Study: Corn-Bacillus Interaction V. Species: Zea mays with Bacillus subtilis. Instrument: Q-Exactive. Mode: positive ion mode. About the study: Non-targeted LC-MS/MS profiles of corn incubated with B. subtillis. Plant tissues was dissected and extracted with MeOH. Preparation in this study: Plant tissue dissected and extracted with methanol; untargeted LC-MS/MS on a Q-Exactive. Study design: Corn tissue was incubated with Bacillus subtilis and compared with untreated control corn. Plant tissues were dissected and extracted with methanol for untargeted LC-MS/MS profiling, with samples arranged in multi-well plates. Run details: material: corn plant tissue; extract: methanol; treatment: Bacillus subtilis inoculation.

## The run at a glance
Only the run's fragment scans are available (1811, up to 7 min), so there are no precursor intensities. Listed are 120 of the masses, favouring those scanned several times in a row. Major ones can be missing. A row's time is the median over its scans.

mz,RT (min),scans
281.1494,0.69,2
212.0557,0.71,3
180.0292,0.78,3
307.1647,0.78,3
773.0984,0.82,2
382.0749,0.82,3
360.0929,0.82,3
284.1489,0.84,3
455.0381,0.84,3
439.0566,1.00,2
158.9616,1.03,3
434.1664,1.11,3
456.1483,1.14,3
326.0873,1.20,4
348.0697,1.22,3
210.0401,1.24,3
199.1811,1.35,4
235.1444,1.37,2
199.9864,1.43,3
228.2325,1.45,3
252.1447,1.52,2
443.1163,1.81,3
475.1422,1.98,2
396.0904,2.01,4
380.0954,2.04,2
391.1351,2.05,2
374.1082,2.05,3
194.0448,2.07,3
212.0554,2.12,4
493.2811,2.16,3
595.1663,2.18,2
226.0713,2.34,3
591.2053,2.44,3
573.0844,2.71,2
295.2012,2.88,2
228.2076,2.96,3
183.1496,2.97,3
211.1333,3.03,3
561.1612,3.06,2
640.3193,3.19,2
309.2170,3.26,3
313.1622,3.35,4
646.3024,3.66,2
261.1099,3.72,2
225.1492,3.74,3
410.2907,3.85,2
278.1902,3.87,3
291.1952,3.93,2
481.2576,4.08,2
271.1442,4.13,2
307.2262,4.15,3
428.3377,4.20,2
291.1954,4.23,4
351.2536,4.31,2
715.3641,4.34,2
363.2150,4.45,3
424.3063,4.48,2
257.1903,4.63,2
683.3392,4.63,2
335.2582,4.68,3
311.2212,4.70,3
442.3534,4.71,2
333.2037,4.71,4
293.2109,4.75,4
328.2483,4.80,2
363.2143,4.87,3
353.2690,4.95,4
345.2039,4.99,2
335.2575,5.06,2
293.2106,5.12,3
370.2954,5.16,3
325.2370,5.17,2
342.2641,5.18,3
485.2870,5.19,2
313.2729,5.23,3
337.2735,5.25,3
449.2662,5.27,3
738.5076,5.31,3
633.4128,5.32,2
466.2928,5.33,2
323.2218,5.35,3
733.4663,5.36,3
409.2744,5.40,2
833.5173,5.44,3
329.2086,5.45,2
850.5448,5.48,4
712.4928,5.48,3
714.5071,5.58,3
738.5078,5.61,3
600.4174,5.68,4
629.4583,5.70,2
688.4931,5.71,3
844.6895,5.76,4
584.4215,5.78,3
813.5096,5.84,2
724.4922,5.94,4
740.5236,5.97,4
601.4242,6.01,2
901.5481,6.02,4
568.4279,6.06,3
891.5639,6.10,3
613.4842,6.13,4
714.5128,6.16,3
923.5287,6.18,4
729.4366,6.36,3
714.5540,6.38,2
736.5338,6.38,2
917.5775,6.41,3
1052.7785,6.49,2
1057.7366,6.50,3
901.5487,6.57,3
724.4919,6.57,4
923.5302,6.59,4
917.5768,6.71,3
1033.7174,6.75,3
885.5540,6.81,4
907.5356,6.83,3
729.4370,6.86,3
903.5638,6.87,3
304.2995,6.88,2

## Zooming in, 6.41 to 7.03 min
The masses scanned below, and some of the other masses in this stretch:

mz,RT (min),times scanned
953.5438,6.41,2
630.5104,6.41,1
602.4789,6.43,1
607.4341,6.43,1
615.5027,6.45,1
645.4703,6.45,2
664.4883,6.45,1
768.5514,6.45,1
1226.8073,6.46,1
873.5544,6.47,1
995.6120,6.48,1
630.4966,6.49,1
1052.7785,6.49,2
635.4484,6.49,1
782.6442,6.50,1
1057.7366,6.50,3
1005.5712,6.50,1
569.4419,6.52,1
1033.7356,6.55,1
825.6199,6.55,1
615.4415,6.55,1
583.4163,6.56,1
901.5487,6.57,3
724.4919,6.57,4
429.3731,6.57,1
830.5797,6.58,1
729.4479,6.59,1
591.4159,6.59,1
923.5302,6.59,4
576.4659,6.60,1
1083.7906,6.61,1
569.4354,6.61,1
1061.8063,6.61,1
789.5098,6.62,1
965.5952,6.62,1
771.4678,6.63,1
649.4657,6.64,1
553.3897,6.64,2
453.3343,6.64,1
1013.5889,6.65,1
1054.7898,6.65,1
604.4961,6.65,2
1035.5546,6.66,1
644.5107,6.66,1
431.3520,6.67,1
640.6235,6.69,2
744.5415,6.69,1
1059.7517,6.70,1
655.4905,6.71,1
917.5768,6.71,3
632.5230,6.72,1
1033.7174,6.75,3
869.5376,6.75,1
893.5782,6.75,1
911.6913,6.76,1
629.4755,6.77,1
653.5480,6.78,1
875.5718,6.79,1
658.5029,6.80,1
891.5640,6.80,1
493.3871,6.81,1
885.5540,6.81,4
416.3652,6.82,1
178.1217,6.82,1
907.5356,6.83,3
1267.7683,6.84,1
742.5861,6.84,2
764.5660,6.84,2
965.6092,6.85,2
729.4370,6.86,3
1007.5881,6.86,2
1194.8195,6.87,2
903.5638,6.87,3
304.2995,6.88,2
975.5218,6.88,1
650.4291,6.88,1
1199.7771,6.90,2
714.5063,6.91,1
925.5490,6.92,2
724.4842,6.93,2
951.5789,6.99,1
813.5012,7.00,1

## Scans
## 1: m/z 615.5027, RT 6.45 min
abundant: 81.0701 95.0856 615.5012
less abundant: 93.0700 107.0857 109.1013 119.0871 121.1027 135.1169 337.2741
Best ion formula, uncertain: C39H67O5+.
Fragment ions:
  81.0701: C6H9+
  93.0700: C7H9+
  95.0856: C7H11+
  107.0857: C8H11+
  109.1013: C8H13+
  135.1169: C10H15+
  337.2741: C21H37O3+
  615.5012: precursor

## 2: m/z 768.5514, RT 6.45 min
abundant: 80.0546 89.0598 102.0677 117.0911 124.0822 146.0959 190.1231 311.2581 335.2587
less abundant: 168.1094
Fragments with one fitting formula: 146.0959 C10H12N+, 117.0911 C6H13O2+, 89.0598 C4H9O2+. Often a marker: 89.0598 (polyethylene glycol unit); isomers are possible.

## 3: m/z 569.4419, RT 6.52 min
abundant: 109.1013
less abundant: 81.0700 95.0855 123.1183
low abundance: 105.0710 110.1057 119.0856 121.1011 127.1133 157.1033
Fragments with one fitting formula: 121.1011 C9H13+, 119.0856 C9H11+, 109.1013 C8H13+, 95.0855 C7H11+, 81.0700 C6H9+.

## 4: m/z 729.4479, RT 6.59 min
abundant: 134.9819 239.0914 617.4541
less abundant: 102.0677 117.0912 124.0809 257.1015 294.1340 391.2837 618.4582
Fragments with one fitting formula: 117.0912 C6H13O2+.

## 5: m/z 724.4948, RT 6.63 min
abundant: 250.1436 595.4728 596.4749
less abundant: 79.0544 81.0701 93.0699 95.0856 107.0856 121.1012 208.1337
Best ion formula, uncertain: C40H71NO8P+. (p = 0.82).
Fragment ions:
  79.0544: C6H7+
  81.0701: C6H9+
  93.0699: C7H9+
  95.0856: C7H11+
  107.0856: C8H11+
  121.1012: C9H13+
  208.1337: C12H18NO2+
  250.1436: C14H20NO3+

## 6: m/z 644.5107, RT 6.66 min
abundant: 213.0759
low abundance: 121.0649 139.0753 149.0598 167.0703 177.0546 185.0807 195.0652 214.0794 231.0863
Likely formula C36H66O8 ([M+NH4]+, ion C36H70NO8+). (p = 0.77).
Fragment ions:
  149.0598: C9H9O2+
  167.0703: C9H11O3+
  177.0546: C10H9O3+
  185.0807: C9H13O4+
  195.0652: C10H11O4+
  213.0759: C10H13O5+
  231.0863: C10H15O6+

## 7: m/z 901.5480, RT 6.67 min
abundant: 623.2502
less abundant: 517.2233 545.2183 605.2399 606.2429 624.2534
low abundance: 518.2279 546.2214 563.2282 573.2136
Tentatively C=CC1=C(C)C2=NC1=CC1=NC(=C(CC)C1=CO)C=c1[nH]c3c(c1C)C(=O)C(O)(C(=O)OC)C=3C1=NC(=C2)C(C)C1CCC(=O)OCC=C(C)CCCC(C)CCCC(C)CCCC(C)C or a related isomer (C55H72N4O7, [M+H]+). (p = 0.56).
Fragment ions:
  545.2183: C33H29N4O4+
  563.2282: C33H31N4O5+
  573.2136: C34H29N4O5+
  605.2399: C35H33N4O6+
  623.2502: C35H35N4O7+

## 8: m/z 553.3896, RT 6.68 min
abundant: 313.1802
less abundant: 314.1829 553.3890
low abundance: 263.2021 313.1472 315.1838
Likely formula C30H58O5S ([M+Na]+, ion C30H58NaO5S+). (p = 0.71).
Ranked candidates for C30H58O5S [M+Na]+:
  Didodecyl 3,3'-sulphinylbispropionate, CCCCCCCCCCCCOC(=O)CC[S+]([O-])CCC(=O)OCCCCCCCCCCCC (0.37)
  not listed (0.63)
Fragment ions:
  313.1802: C15H30NaO3S+
  553.3890: precursor

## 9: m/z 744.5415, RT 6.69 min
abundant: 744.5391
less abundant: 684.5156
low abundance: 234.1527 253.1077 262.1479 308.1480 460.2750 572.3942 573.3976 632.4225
No annotation.

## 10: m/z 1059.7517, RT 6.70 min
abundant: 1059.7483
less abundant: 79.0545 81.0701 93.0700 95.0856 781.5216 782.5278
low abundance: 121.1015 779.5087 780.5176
Fragments with one fitting formula: 121.1015 C9H13+, 95.0856 C7H11+, 93.0700 C7H9+, 81.0701 C6H9+, 79.0545 C6H7+.

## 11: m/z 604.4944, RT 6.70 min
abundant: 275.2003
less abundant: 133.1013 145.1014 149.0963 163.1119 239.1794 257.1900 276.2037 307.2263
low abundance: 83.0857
Best ion formula, uncertain: C37H66NO5+. A better scan would help confirm this. (p = 0.74).
Fragment ions:
  83.0857: C6H11+
  133.1013: C10H13+
  145.1014: C11H13+
  149.0963: C10H13O+
  163.1119: C11H15O+
  239.1794: C18H23+
  257.1900: C18H25O+
  275.2003: C18H27O2+
  307.2263: C19H31O3+

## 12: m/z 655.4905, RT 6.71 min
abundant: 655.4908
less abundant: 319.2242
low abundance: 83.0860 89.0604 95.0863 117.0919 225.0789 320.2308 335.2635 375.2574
Best ion formula, uncertain: C39H68NaO6+. (p = 0.78).
Fragment ions:
  83.0860: C6H11+
  95.0863: C7H11+
  117.0919: C6H13O2+
  319.2242: C18H32NaO3+
  655.4908: precursor

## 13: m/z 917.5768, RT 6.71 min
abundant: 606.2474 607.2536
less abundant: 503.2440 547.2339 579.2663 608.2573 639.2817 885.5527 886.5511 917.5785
Mass differences fit CH4O to 885.5527.

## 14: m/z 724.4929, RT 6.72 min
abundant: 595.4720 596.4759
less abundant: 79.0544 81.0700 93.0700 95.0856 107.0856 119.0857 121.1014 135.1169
[M+NH4]+ of C40H67O8P; probably CCC=CCC=CCC=CCCCCCCCC(=O)OCC(COP(=O)(O)OC)OC(=O)CCCCCCCC=CCC=CCC=CCC or a near isomer. (p = 0.78).
Fragment ions:
  79.0544: C6H7+
  81.0700: C6H9+
  93.0700: C7H9+
  95.0856: C7H11+
  107.0856: C8H11+
  119.0857: C9H11+
  121.1014: C9H13+
  135.1169: C10H15+

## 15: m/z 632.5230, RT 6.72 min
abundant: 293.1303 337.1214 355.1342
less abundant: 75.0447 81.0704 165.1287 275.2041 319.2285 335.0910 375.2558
Best ion formula, uncertain: C39H70NO5+.

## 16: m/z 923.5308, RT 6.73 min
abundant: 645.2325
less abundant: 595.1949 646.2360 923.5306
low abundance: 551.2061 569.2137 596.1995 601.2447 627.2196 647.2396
Comes out with scan 7, and the two masses fit one molecule, C55H72N4O7, as [M+H]+ there and [M+Na]+ here. So this ion is probably C55H72N4NaO7+.
Fragment ions:
  595.1949: C34H28N4NaO5+
  627.2196: C35H32N4NaO6+
  923.5306: precursor

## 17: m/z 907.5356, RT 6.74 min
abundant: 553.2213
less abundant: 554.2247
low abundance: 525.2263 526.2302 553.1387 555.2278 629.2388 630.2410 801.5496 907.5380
Best ion formula, uncertain: C55H72N4NaO6+. (p = 0.51).
Ranked candidates for C55H72N4O6 [M+Na]+:
  Pheophytin-b, C=Cc1c(C)c2cc3nc(c4c5[nH]c(cc6nc(cc1[nH]2)C(C=O)=C6CC)c(C)c5C(=O)C4C(=O)OC)C(CCC(=O)OCC=C(C)CCCC(C)CCCC(C)CCCC(C)C)C3C (0.13)
  not listed (0.87)

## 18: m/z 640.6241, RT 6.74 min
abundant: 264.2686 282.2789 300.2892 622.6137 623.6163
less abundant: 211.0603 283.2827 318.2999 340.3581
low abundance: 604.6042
Likely the lipid Cer 40:0;O3 (C40H81NO4, [M+H]+). (p = 0.74).
Fragment ions:
  264.2686: C18H34N+
  282.2789: C18H36NO+
  300.2892: C18H38NO2+
  318.2999: C18H40NO3+
  340.3581: C22H46NO+
  604.6042: C40H78NO2+ (loss of 2 H2O)
  622.6137: C40H80NO3+ (loss of H2O)

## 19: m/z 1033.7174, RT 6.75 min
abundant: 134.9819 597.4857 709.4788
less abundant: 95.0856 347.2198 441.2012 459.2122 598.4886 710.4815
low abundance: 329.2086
Fragments with one fitting formula: 95.0856 C7H11+.

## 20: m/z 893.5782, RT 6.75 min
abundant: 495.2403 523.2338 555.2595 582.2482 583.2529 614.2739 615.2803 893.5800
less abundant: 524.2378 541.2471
No annotation.

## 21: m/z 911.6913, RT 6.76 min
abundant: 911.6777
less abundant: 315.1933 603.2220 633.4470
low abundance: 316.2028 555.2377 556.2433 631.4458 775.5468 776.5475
Unassigned.

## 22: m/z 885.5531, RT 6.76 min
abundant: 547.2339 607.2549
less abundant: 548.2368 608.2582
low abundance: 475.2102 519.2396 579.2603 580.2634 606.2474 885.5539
Likely formula C55H72N4O6 ([M+H]+, ion C55H73N4O6+). (p = 0.88). Likely class: Tetrapyrroles and derivatives.
Fragment ions:
  519.2396: C32H31N4O3+
  547.2339: C33H31N4O4+
  579.2603: C34H35N4O5+
  606.2474: C35H34N4O6+•
  607.2549: C35H35N4O6+
  885.5539: precursor

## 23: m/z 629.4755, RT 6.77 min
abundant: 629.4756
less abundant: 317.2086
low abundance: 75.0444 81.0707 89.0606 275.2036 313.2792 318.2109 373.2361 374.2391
Best ion formula, uncertain: C37H66NaO6+.
Fragment ions:
  75.0444: C3H7O2+
  81.0707: C6H9+
  317.2086: C18H30NaO3+
  373.2361: C21H34NaO4+
  629.4756: precursor

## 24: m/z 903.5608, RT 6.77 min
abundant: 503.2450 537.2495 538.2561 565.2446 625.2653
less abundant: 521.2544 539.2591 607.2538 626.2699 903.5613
Likely formula C55H74N4O7 ([M+H]+, ion C55H75N4O7+). (p = 0.72). Likely class: Tetrapyrroles and derivatives. A better scan would help confirm this.
Ranked candidates for C55H74N4O7 [M+H]+:
  C=Cc1c(C)c2cc3nc(c4c5nc(cc6[nH]c(cc1[nH]2)c(C)c6CC)C(C)=C5C(=O)OC4(O)C(=O)OC)C(CCC(=O)OCC=C(C)CCCC(C)CCCC(C)CCCC(C)C)C3C (0.09)
  CCC1=C(C)C2=NC1=CC1=C(C)C3=C(O)C(O)(C(=O)OC)C(=C4NC(=CC5=NC(=C2)C(C(C)=O)=C5C)C(C)C4CCC(=O)OCC=C(C)CCCC(C)CCCC(C)CCCC(C)C)C3=N1 (0.05)
  not listed (0.86)
Fragment ions:
  537.2495: C32H33N4O4+
  538.2561: C29H36N3O7+
  565.2446: C33H33N4O5+
  607.2538: C35H35N4O6+
  625.2653: C35H37N4O7+
  903.5613: precursor

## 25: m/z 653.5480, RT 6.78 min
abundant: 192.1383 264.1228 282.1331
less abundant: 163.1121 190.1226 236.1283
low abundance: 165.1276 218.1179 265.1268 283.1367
Fragments with one fitting formula: 165.1276 C11H17O+, 163.1121 C11H15O+.

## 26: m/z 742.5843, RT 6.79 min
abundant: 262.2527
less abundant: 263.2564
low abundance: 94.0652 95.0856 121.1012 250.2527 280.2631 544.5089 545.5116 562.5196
Lipid HexCer 36:2;O3 (C42H79NO9, [M+H]+); chains and positions are not fixed. (p = 0.97).
Fragment ions:
  94.0652: C6H8N+
  95.0856: C7H11+
  121.1012: C9H13+
  250.2527: C17H32N+
  262.2527: C18H32N+
  280.2631: C18H34NO+
  544.5089: C36H66NO2+ (loss of C6H14O7)
  562.5196: C36H68NO3+ (loss of C6H12O6)

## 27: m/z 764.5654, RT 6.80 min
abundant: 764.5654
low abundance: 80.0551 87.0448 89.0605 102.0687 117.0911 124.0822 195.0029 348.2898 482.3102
Elutes with scan 26, and the two masses fit one molecule, C42H79NO9, as [M+H]+ there and [M+Na]+ here. That would make the ion C42H79NNaO9+.

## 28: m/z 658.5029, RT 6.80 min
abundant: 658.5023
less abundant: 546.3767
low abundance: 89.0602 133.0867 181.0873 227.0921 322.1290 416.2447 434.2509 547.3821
Fragments with one fitting formula: 133.0867 C6H13O3+, 89.0602 C4H9O2+.

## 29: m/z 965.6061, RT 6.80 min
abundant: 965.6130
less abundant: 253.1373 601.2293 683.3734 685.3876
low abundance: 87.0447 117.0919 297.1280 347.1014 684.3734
Best ion formula, uncertain: C51H91NaO13P+. A better scan would help confirm this. (p = 0.73).
Fragment ions:
  87.0447: C4H7O2+
  117.0919: C6H13O2+
  297.1280: C22H17O+
  347.1014: C16H21NaO5P+
  683.3734: C30H61NaO13P+
  685.3876: C30H63NaO13P+
  965.6130: precursor

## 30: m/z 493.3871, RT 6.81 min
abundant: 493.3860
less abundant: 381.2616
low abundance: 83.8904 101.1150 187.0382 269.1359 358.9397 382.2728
Likely formula C28H54O5 ([M+Na]+, ion C28H54NaO5+). (p = 0.79).
Ranked candidates for C28H54O5 [M+Na]+:
  2-ethylhexyl 6-[6-(2-ethylhexoxy)-6-oxohexoxy]hexanoate, CCCCC(CC)COC(=O)CCCCCOCCCCCC(=O)OCC(CC)CCCC (0.21)
  CCCCC(CC)COC(=O)CC(OCC(CC)CCCC)C(=O)OCC(CC)CCCC (in silico) (0.03)
  not listed (0.76)
Fragment ions:
  269.1359: C12H22NaO5+
  381.2616: C20H38NaO5+ (loss of C8H16)
  493.3860: precursor

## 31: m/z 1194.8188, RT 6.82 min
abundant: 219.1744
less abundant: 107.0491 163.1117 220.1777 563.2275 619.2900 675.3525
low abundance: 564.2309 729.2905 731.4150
[M+NH4]+ of C73H108O12, probably Antioxidant 1010, CC(C)(C)c1cc(CCC(=O)OCC(COC(=O)CCc2cc(C(C)(C)C)c(O)c(C(C)(C)C)c2)(COC(=O)CCc2cc(C(C)(C)C)c(O)c(C(C)(C)C)c2)COC(=O)CCc2cc(C(C)(C)C)c(O)c(C(C)(C)C)c2)cc(C(C)(C)C)c1O. (p = 0.84).
Ranked candidates for C73H108O12 [M+NH4]+:
  Antioxidant 1010, CC(C)(C)c1cc(CCC(=O)OCC(COC(=O)CCc2cc(C(C)(C)C)c(O)c(C(C)(C)C)c2)(COC(=O)CCc2cc(C(C)(C)C)c(O)c(C(C)(C)C)c2)COC(=O)CCc2cc(C(C)(C)C)c(O)c(C(C)(C)C)c2)cc(C(C)(C)C)c1O (0.84)
  not listed (0.16)
Fragment ions:
  107.0491: C7H7O+ hydroxybenzyl
  163.1117: C11H15O+
  219.1744: C15H23O+ (piece *Cc1cc(C(C)(C)C)c(O)c(C(C)(C)C)c1)
  675.3525: C40H51O9+
  729.2905: C41H45O12+
  731.4150: C44H59O9+

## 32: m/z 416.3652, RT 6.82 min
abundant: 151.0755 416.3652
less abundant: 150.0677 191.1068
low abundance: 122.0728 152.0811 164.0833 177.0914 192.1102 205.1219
Tentative formulas, best first: C24H51NO2P+ 0.14.

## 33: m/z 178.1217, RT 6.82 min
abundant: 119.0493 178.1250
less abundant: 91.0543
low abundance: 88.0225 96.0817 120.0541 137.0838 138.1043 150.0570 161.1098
Mass differences fit C3H9N to 119.0493. Fragments with one fitting formula: 91.0543 C7H7+. Often a marker: 91.0543 (benzyl or tropylium); isomers are possible.

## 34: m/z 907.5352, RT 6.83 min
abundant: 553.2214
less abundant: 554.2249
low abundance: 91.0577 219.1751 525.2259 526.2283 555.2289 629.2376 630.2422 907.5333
Elutes with scan 22, and together they fit one molecule, C55H72N4O6, as [M+H]+ there and [M+Na]+ here. That would make the ion C55H72N4NaO6+.
Ranked candidates for C55H72N4O6 [M+Na]+:
  Pheophytin-b, C=Cc1c(C)c2cc3nc(c4c5[nH]c(cc6nc(cc1[nH]2)C(C=O)=C6CC)c(C)c5C(=O)C4C(=O)OC)C(CCC(=O)OCC=C(C)CCCC(C)CCCC(C)CCCC(C)C)C3C (0.13)
  not listed (0.87)

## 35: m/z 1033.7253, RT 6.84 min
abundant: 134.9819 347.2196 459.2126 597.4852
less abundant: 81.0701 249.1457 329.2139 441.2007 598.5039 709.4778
Fragments with one fitting formula: 81.0701 C6H9+.

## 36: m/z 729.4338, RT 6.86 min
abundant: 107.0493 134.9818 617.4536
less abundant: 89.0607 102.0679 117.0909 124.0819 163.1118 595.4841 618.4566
Fragments with one fitting formula: 163.1118 C11H15O+, 107.0493 C7H7O+.

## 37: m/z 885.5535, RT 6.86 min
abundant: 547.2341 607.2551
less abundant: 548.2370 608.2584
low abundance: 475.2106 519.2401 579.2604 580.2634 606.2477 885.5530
Appears at about the same time as scan 24, and the two masses fit one molecule, C55H74N4O7, as [M+H]+ there and [M+H-H2O]+ here. The ion is then C55H73N4O6+.
Fragment ions:
  475.2106: C29H31O6+
  519.2401: C32H31N4O3+
  547.2341: C33H31N4O4+
  579.2604: C34H35N4O5+
  606.2477: C35H34N4O6+•
  607.2551: C35H35N4O6+
  885.5530: precursor

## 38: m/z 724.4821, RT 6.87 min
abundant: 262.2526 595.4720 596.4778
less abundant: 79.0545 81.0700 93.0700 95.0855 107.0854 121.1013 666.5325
Fragments with one fitting formula: 121.1013 C9H13+, 107.0854 C8H11+, 95.0855 C7H11+, 93.0700 C7H9+, 81.0700 C6H9+, 79.0545 C6H7+.

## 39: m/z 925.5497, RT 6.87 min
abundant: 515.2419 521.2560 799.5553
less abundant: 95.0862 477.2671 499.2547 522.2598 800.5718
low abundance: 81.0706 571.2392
Appears at about the same time as scan 24, and the two masses fit one molecule, C55H74N4O7, as [M+H]+ there and [M+Na]+ here. That would make the ion C55H74N4NaO7+.
Fragment ions:
  81.0706: C6H9+
  95.0862: C7H11+
  571.2392: C31H36N2NaO7+
  799.5553: C52H71N4O3+ (loss of C3H3NaO4)
  800.5718: C53H74N3O3+ (loss of C2NNaO4)

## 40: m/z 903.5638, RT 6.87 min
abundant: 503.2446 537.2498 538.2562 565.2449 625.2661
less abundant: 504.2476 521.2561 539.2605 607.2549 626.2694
Likely formula C55H74N4O7 ([M+H]+, ion C55H75N4O7+). A better scan would help confirm this. (p = 0.72).
Ranked candidates for C55H74N4O7 [M+H]+:
  C=Cc1c(C)c2cc3nc(c4c5nc(cc6[nH]c(cc1[nH]2)c(C)c6CC)C(C)=C5C(=O)OC4(O)C(=O)OC)C(CCC(=O)OCC=C(C)CCCC(C)CCCC(C)CCCC(C)C)C3C (0.09)
  CCC1=C(C)C2=NC1=CC1=C(C)C3=C(O)C(O)(C(=O)OC)C(=C4NC(=CC5=NC(=C2)C(C(C)=O)=C5C)C(C)C4CCC(=O)OCC=C(C)CCCC(C)CCCC(C)CCCC(C)C)C3=N1 (0.05)
  not listed (0.86)
Fragment ions:
  537.2498: C32H33N4O4+
  538.2562: C29H36N3O7+
  565.2449: C33H33N4O5+
  607.2549: C35H35N4O6+
  625.2661: C35H37N4O7+

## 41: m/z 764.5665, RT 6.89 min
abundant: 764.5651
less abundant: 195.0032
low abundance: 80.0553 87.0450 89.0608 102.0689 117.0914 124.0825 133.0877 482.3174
Appears at about the same time as scan 26, and the two masses fit one molecule, C42H79NO9, as [M+H]+ there and [M+Na]+ here. The ion is then C42H79NNaO9+.

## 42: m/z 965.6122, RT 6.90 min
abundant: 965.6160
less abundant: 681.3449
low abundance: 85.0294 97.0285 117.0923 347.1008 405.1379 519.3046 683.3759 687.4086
Fragments with one fitting formula: 97.0285 C5H5O2+.

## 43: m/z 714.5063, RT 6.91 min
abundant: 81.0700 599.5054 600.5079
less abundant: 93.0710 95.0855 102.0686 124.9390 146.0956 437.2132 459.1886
Best ion formula, uncertain: C39H73NO8P+. A better scan would help confirm this. (p = 0.81).
Fragment ions:
  81.0700: C6H9+
  95.0855: C7H11+

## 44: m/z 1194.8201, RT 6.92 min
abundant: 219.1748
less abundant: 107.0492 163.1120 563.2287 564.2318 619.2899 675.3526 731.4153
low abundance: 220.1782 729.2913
[M+NH4]+ of C73H108O12, probably Antioxidant 1010, CC(C)(C)c1cc(CCC(=O)OCC(COC(=O)CCc2cc(C(C)(C)C)c(O)c(C(C)(C)C)c2)(COC(=O)CCc2cc(C(C)(C)C)c(O)c(C(C)(C)C)c2)COC(=O)CCc2cc(C(C)(C)C)c(O)c(C(C)(C)C)c2)cc(C(C)(C)C)c1O. (p = 0.83).
Ranked candidates for C73H108O12 [M+NH4]+:
  Antioxidant 1010, CC(C)(C)c1cc(CCC(=O)OCC(COC(=O)CCc2cc(C(C)(C)C)c(O)c(C(C)(C)C)c2)(COC(=O)CCc2cc(C(C)(C)C)c(O)c(C(C)(C)C)c2)COC(=O)CCc2cc(C(C)(C)C)c(O)c(C(C)(C)C)c2)cc(C(C)(C)C)c1O (0.83)
  not listed (0.17)
Fragment ions:
  107.0492: C7H7O+ hydroxybenzyl
  163.1120: C11H15O+
  219.1748: C15H23O+ (piece *Cc1cc(C(C)(C)C)c(O)c(C(C)(C)C)c1)
  675.3526: C40H51O9+
  729.2913: C41H45O12+
  731.4153: C44H59O9+

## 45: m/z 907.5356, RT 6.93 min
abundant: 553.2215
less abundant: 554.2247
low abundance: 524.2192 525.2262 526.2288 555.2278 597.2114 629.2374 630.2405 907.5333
Appears at about the same time as scan 22, and together they fit one molecule, C55H72N4O6, as [M+H]+ there and [M+Na]+ here. That would make the ion C55H72N4NaO6+.
Ranked candidates for C55H72N4O6 [M+Na]+:
  Pheophytin-b, C=Cc1c(C)c2cc3nc(c4c5[nH]c(cc6nc(cc1[nH]2)C(C=O)=C6CC)c(C)c5C(=O)C4C(=O)OC)C(CCC(=O)OCC=C(C)CCCC(C)CCCC(C)CCCC(C)C)C3C (0.13)
  not listed (0.87)

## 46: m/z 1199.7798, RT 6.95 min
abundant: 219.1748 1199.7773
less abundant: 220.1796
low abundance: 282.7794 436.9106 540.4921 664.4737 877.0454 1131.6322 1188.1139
Comes out with scan 31, and together they fit one molecule, C73H108O12, as [M+NH4]+ there and [M+Na]+ here. [M+Na]+ of C73H108O12, probably Antioxidant 1010, CC(C)(C)c1cc(CCC(=O)OCC(COC(=O)CCc2cc(C(C)(C)C)c(O)c(C(C)(C)C)c2)(COC(=O)CCc2cc(C(C)(C)C)c(O)c(C(C)(C)C)c2)COC(=O)CCc2cc(C(C)(C)C)c(O)c(C(C)(C)C)c2)cc(C(C)(C)C)c1O. A better scan would help confirm this. (p = 0.86).
Ranked candidates for C73H108O12 [M+Na]+:
  Antioxidant 1010, CC(C)(C)c1cc(CCC(=O)OCC(COC(=O)CCc2cc(C(C)(C)C)c(O)c(C(C)(C)C)c2)(COC(=O)CCc2cc(C(C)(C)C)c(O)c(C(C)(C)C)c2)COC(=O)CCc2cc(C(C)(C)C)c(O)c(C(C)(C)C)c2)cc(C(C)(C)C)c1O (0.86)
  not listed (0.14)
Fragment ions:
  219.1748: C15H23O+ (piece *Cc1cc(C(C)(C)C)c(O)c(C(C)(C)C)c1)
  1199.7773: precursor

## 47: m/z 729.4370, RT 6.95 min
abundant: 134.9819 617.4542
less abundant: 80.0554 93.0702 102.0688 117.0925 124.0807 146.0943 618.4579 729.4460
Fragments with one fitting formula: 93.0702 C7H9+.

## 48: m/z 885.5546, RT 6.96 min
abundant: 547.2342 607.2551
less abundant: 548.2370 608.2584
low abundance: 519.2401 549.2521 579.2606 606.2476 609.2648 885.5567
Elutes with scan 24, and the two masses fit one molecule, C55H74N4O7, as [M+H]+ there and [M+H-H2O]+ here. The ion is then C55H73N4O6+.
Fragment ions:
  519.2401: C32H31N4O3+
  547.2342: C33H31N4O4+
  549.2521: C33H33N4O4+
  579.2606: C34H35N4O5+
  606.2476: C35H34N4O6+•
  607.2551: C35H35N4O6+
  885.5567: precursor

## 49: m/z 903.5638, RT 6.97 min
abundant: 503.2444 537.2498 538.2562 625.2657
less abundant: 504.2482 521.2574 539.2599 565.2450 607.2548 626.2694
Likely formula C55H74N4O7 ([M+H]+, ion C55H75N4O7+). (p = 0.71). Likely class: Tetrapyrroles and derivatives. A better scan would help confirm this.
Ranked candidates for C55H74N4O7 [M+H]+:
  C=Cc1c(C)c2cc3nc(c4c5nc(cc6[nH]c(cc1[nH]2)c(C)c6CC)C(C)=C5C(=O)OC4(O)C(=O)OC)C(CCC(=O)OCC=C(C)CCCC(C)CCCC(C)CCCC(C)C)C3C (0.07)
  CCC1=C(C)C2=NC1=CC1=C(C)C3=C(O)C(O)(C(=O)OC)C(=C4NC(=CC5=NC(=C2)C(C(C)=O)=C5C)C(C)C4CCC(=O)OCC=C(C)CCCC(C)CCCC(C)CCCC(C)C)C3=N1 (0.04)
  not listed (0.89)
Fragment ions:
  521.2574: C32H33N4O3+
  537.2498: C32H33N4O4+
  538.2562: C29H36N3O7+
  565.2450: C33H33N4O5+
  607.2548: C35H35N4O6+
  625.2657: C35H37N4O7+

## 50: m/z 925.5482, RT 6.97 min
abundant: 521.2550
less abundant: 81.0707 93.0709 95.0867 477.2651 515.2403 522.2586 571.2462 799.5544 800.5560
This mass peaks at the same time as that of scan 24, and together they fit one molecule, C55H74N4O7, as [M+H]+ there and [M+Na]+ here. Tentatively C=Cc1c(C)c2cc3nc(c4c5nc(cc6[nH]c(cc1[nH]2)c(C)c6CC)C(C)=C5C(=O)OC4(O)C(=O)OC)C(CCC(=O)OCC=C(C)CCCC(C)CCCC(C)CCCC(C)C)C3C or a related isomer (C55H74N4O7, [M+Na]+). (p = 0.52). Likely class: Tetrapyrroles and derivatives. Another ion of the same compound would help confirm this.
Fragment ions:
  81.0707: C6H9+
  93.0709: C7H9+

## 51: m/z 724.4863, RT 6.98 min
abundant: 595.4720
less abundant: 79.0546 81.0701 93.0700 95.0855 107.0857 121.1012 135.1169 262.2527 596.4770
Best ion formula, uncertain: C38H72NNaO8P+. Another ion of the same compound would help confirm this. (p = 0.64).
Fragment ions:
  79.0546: C6H7+
  81.0701: C6H9+
  93.0700: C7H9+
  95.0855: C7H11+
  107.0857: C8H11+
  121.1012: C9H13+
  135.1169: C10H15+
  262.2527: C18H32N+

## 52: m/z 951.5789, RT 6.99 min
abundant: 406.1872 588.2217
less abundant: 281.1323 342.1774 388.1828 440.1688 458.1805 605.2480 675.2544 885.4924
No confident match or formula.

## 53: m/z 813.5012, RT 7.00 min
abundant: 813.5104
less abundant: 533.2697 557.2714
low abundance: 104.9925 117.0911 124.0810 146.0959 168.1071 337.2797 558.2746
Fragments with one fitting formula: 146.0959 C10H12N+, 117.0911 C6H13O2+.

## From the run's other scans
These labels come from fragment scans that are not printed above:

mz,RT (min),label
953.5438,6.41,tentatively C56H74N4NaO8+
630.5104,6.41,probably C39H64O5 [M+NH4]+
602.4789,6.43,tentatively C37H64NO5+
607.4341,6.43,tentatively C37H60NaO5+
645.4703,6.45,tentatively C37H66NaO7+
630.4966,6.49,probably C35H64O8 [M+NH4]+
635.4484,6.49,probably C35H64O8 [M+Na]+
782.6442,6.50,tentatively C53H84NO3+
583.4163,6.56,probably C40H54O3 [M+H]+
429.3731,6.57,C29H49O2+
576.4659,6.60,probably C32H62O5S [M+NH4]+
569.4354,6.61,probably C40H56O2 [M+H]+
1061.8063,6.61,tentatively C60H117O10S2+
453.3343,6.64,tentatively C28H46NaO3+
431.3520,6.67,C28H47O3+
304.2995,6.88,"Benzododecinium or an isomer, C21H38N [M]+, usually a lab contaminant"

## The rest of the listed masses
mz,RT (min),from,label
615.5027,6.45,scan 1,tentatively C39H67O5+
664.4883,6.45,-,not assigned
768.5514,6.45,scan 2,not assigned
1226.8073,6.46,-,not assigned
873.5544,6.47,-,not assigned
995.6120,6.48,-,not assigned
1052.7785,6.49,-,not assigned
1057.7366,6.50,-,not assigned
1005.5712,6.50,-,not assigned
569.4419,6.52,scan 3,not assigned
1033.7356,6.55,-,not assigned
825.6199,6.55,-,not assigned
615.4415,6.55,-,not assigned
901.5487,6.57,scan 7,"tentatively C=CC1=C(C)C2=NC1=CC1=NC(=C(CC)C1=CO)C=c1[nH]c3c(c1C)C(=O)C(O)(C(=O)OC)C=3C1=NC(=C2)C(C)C1CCC(=O)OCC=C(C)CCCC(C)CCCC(C)CCCC(C)C or an isomer, C55H72N4O7 [M+H]+"
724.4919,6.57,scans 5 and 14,"likely CCC=CCC=CCC=CCCCCCCCC(=O)OCC(COP(=O)(O)OC)OC(=O)CCCCCCCC=CCC=CCC=CCC or an isomer, C40H67O8P [M+NH4]+"
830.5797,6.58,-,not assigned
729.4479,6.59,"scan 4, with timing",probably [M+Na]+ of the molecule that gives 724.4919 (C40H67O8P)
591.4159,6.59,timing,probably [M+Na]+ of the molecule that gives 569.4354 (C40H56O2)
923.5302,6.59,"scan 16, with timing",probably [M+Na]+ of the molecule that gives 901.5487 (C55H72N4O7)
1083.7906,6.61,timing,probably [2M+Na]+ of the molecule that gives 553.3897 (C30H58O5S)
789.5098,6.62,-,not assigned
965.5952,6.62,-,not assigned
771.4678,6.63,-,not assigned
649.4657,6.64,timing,probably [M+Na]+ of the molecule that gives 644.5107 (C36H66O8)
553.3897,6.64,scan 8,probably C30H58O5S [M+Na]+
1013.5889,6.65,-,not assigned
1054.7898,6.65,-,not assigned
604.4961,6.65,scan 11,tentatively C37H66NO5+
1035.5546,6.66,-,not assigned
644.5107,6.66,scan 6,probably C36H66O8 [M+NH4]+
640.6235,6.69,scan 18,"likely Cer 40:0;O3, C40H81NO4 [M+H]+"
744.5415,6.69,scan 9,not assigned
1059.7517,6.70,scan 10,not assigned
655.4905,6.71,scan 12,tentatively C39H68NaO6+
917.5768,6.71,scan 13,not assigned
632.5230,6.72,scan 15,tentatively C39H70NO5+
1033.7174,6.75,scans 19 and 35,not assigned
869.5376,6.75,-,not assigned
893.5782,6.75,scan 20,not assigned
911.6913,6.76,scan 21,not assigned
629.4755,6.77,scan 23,tentatively C37H66NaO6+
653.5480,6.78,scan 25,not assigned
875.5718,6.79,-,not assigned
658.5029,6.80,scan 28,not assigned
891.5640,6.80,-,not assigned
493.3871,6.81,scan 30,probably C28H54O5 [M+Na]+
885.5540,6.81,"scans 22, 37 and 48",probably C55H72N4O6 [M+H]+
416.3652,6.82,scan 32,not assigned
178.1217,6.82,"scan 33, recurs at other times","not assigned (perhaps background, or a peak's tail)"
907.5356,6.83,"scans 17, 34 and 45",tentatively C55H72N4NaO6+
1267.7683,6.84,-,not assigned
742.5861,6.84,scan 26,"HexCer 36:2;O3, C42H79NO9 [M+H]+"
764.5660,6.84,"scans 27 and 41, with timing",probably [M+Na]+ of the molecule that gives 742.5861 (HexCer 36:2;O3)
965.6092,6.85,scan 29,tentatively C51H91NaO13P+
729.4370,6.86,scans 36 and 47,not assigned
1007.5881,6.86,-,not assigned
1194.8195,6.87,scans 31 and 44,"likely Antioxidant 1010, C73H108O12 [M+NH4]+, usually a lab contaminant"
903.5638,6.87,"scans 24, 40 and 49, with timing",probably [M+H]+ of the molecule that gives 925.5490 (C55H74N4O7)
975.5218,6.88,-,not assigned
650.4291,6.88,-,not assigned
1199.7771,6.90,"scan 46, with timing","probably [M+Na]+ of the molecule that gives 1194.8195 (likely Antioxidant 1010), usually a lab contaminant"
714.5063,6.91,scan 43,tentatively C39H73NO8P+
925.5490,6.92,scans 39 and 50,"tentatively C=Cc1c(C)c2cc3nc(c4c5nc(cc6[nH]c(cc1[nH]2)c(C)c6CC)C(C)=C5C(=O)OC4(O)C(=O)OC)C(CCC(=O)OCC=C(C)CCCC(C)CCCC(C)CCCC(C)C)C3C or an isomer, C55H74N4O7 [M+Na]+"
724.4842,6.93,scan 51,tentatively C38H72NNaO8P+
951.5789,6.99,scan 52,not assigned
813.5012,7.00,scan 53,not assigned

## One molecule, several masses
- At 6.57 min, 2 masses probably come from one molecule, tentatively C=CC1=C(C)C2=NC1=CC1=NC(=C(CC)C1=CO)C=c1[nH]c3c(c1C)C(=O)C(O)(C(=O)OC)C=3C1=NC(=C2)C(C)C1CCC(=O)OCC=C(C)CCCC(C)CCCC(C)CCCC(C)C or an isomer (C55H72N4O7): 901.5487 [M+H]+ and 923.5302 [M+Na]+.
- At 6.57 min, 2 masses probably come from one molecule, likely CCC=CCC=CCC=CCCCCCCCC(=O)OCC(COP(=O)(O)OC)OC(=O)CCCCCCCC=CCC=CCC=CCC or an isomer (C40H67O8P): 724.4919 [M+NH4]+ and 729.4479 [M+Na]+.
- At 6.61 min, 2 masses probably come from one molecule, C40H56O2: 569.4354 [M+H]+ and 591.4159 [M+Na]+.
- At 6.64 min, 2 masses probably come from one molecule, C30H58O5S: 553.3897 [M+Na]+ and 1083.7906 [2M+Na]+.
- At 6.66 min, 2 masses probably come from one molecule, C36H66O8: 644.5107 [M+NH4]+ and 649.4657 [M+Na]+.
- At 6.84 min, 2 masses probably come from one molecule, HexCer 36:2;O3 (C42H79NO9): 742.5861 [M+H]+ and 764.5660 [M+Na]+.
- At 6.87 min, 2 masses probably come from one molecule, likely Antioxidant 1010 (C73H108O12), usually a lab contaminant: 1194.8195 [M+NH4]+ and 1199.7771 [M+Na]+.
- At 6.92 min, 2 masses probably come from one molecule, tentatively C=Cc1c(C)c2cc3nc(c4c5nc(cc6[nH]c(cc1[nH]2)c(C)c6CC)C(C)=C5C(=O)OC4(O)C(=O)OC)C(CCC(=O)OCC=C(C)CCCC(C)CCCC(C)CCCC(C)C)C3C or an isomer (C55H74N4O7): 925.5490 [M+Na]+ and 903.5638 [M+H]+.